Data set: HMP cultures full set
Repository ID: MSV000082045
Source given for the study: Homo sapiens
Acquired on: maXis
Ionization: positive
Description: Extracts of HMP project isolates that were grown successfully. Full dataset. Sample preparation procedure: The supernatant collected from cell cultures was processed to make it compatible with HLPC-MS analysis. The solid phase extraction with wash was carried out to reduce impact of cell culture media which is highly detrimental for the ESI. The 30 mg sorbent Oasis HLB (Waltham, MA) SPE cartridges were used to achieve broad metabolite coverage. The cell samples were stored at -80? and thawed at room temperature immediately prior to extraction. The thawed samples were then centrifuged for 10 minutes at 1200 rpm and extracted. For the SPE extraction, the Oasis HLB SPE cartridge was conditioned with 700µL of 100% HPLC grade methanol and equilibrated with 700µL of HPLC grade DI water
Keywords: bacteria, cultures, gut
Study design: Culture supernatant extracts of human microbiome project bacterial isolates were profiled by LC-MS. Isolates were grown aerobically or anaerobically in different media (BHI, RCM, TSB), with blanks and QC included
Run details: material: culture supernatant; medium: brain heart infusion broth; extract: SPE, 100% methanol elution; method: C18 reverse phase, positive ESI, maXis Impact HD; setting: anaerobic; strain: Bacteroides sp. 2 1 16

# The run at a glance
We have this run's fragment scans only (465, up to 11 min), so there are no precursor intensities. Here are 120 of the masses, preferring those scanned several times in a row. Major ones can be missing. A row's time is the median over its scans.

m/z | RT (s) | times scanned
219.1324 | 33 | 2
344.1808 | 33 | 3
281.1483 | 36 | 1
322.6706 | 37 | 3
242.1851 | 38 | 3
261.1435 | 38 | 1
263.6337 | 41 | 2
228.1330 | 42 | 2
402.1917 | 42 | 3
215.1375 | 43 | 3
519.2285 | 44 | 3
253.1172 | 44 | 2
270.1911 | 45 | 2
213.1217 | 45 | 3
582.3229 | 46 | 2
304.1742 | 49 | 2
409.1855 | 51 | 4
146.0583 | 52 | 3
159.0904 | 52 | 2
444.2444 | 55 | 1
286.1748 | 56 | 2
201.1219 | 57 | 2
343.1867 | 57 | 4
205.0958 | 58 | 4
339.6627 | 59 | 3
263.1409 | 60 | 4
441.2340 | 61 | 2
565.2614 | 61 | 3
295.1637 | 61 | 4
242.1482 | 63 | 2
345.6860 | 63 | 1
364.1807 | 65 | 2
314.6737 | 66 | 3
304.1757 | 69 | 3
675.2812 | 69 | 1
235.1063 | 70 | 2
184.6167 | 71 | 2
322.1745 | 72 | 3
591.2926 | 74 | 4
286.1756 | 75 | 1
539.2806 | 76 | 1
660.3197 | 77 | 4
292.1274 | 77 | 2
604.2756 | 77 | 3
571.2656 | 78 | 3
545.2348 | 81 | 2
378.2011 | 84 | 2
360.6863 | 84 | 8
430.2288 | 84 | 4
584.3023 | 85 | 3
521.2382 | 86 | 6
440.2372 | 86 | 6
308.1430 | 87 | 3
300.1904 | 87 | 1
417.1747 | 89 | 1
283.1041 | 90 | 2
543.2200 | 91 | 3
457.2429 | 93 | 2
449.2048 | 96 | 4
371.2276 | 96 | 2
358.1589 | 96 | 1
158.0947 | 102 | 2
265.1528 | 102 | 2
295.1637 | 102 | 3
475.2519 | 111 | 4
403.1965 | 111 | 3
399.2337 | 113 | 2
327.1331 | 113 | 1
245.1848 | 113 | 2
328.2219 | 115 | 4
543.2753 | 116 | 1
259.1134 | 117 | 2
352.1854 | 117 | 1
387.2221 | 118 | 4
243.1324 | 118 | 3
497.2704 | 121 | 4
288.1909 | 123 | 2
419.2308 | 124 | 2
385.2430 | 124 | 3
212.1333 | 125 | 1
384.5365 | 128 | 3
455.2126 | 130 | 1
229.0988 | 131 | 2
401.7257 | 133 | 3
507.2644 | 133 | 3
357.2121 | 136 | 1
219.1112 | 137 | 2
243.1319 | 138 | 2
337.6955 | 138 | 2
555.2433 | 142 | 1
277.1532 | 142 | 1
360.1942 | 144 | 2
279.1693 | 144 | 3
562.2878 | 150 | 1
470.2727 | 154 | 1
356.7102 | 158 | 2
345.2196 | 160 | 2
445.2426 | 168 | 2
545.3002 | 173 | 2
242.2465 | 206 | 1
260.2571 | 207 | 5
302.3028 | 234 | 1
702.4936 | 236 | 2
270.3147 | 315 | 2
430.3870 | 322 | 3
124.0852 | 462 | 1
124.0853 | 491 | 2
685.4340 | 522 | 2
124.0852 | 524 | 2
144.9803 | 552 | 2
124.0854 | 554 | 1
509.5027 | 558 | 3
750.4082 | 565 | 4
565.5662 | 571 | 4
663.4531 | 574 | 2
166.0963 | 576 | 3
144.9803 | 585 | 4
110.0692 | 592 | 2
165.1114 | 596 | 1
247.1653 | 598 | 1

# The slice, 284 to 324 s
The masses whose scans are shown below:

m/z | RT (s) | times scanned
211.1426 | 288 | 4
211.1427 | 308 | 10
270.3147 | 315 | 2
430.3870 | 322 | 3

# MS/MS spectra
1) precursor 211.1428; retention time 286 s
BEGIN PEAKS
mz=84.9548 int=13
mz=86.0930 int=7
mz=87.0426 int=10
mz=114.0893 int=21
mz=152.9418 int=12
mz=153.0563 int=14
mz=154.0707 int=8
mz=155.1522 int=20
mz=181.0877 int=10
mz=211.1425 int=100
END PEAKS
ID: Composition C11H19N2O2+; not identified further. A better scan would help confirm this.

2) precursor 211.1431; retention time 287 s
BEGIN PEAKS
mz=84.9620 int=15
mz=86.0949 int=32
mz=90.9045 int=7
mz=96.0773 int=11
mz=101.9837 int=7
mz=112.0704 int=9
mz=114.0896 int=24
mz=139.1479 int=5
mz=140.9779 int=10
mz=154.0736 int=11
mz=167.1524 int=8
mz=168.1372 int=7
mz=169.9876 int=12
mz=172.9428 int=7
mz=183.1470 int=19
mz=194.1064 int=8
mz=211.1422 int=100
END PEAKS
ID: Composition C11H19N2O2+; not identified further. A better scan would help confirm this.

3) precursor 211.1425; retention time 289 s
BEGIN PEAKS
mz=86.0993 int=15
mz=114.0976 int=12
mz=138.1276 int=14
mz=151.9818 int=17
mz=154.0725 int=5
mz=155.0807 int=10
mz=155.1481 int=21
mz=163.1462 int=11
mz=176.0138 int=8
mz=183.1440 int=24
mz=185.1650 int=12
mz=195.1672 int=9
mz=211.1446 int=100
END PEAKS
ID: Composition C11H19N2O2+; not identified further. A better scan would help confirm this.

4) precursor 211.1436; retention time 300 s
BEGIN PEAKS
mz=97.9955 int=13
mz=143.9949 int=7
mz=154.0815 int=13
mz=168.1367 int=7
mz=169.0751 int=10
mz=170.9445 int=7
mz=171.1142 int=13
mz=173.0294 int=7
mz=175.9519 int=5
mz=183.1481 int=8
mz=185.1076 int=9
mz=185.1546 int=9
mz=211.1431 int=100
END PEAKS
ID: Ion C11H19N2O2+, likely [M+H]+ of C11H18N2O2; structure open.

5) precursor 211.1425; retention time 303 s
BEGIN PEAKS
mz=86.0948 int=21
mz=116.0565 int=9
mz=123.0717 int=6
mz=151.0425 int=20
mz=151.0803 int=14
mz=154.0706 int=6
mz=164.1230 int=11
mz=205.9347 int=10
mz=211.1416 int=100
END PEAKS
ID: Composition C11H19N2O2+; not identified further. A better scan would help confirm this.

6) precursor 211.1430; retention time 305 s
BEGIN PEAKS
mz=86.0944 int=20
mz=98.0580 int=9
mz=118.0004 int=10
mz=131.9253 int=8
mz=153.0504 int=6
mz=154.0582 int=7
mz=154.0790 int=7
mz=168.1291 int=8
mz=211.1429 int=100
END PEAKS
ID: Composition C11H19N2O2+; not identified further. A better scan would help confirm this.

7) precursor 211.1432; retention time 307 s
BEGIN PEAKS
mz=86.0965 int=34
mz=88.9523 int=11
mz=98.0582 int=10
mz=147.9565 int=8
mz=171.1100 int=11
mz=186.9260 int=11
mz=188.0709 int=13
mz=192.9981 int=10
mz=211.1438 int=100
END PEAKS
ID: Composition C11H19N2O2+; not identified further. A better scan would help confirm this.

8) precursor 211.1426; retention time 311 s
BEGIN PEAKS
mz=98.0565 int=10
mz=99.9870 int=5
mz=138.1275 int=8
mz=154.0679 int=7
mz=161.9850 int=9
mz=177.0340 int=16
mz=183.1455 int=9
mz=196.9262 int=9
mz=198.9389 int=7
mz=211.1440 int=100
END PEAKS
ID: Best ion formula, uncertain: C11H19N2O2+.

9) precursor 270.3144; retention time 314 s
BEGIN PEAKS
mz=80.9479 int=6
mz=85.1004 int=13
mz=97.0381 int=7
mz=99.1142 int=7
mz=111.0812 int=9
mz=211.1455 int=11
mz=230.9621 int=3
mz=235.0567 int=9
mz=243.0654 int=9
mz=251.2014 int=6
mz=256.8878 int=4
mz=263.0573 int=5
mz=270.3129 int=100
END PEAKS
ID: Composition C18H40N+; not identified further.

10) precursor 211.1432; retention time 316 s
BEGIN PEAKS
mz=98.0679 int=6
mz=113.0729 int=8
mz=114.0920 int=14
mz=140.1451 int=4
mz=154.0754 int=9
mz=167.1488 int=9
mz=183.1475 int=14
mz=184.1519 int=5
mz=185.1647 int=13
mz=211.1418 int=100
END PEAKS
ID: [M+H]+ of C11H18N2O2; a weak lead is Cyclo(proline-leucine), CC(C)CC1NC(=O)C2CCCN2C1=O or something close to it.

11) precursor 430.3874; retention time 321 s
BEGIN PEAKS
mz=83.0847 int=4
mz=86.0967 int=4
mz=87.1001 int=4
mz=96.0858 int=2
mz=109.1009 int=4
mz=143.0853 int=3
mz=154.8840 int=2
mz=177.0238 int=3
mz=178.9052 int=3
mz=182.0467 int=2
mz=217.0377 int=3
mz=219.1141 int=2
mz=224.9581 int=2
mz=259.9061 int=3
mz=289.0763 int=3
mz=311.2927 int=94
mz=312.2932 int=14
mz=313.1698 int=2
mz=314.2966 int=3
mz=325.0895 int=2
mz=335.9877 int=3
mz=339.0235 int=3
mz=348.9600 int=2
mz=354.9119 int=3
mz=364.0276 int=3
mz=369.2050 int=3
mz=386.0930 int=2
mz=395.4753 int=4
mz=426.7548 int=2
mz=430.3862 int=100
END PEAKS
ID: Composition C25H52NO4+; not identified further. A better scan would help confirm this. (p = 0.96).
Annotated peaks:
  83.0847: C6H11+
  109.1009: C8H13+
  311.2927: C20H39O2+
  430.3862: precursor
Possible structures for C25H52NO4 [M]+ (probability):
  bis(2-hydroxyethyl)-methyl-(2-octadecanoyloxyethyl)azanium, CCCCCCCCCCCCCCCCCC(=O)OCC[N+](C)(CCO)CCO (35%)
  something else (65%)

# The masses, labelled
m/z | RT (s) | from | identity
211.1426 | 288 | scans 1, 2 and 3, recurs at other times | probably C11H19N2O2+ (perhaps background, or a peak's tail)
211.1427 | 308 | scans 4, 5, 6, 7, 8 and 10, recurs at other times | tentatively Cyclo(proline-leucine) or an isomer, C11H18N2O2 [M+H]+ (perhaps background, or a peak's tail)
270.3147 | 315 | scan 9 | probably C18H40N+
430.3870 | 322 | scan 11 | probably C25H52NO4+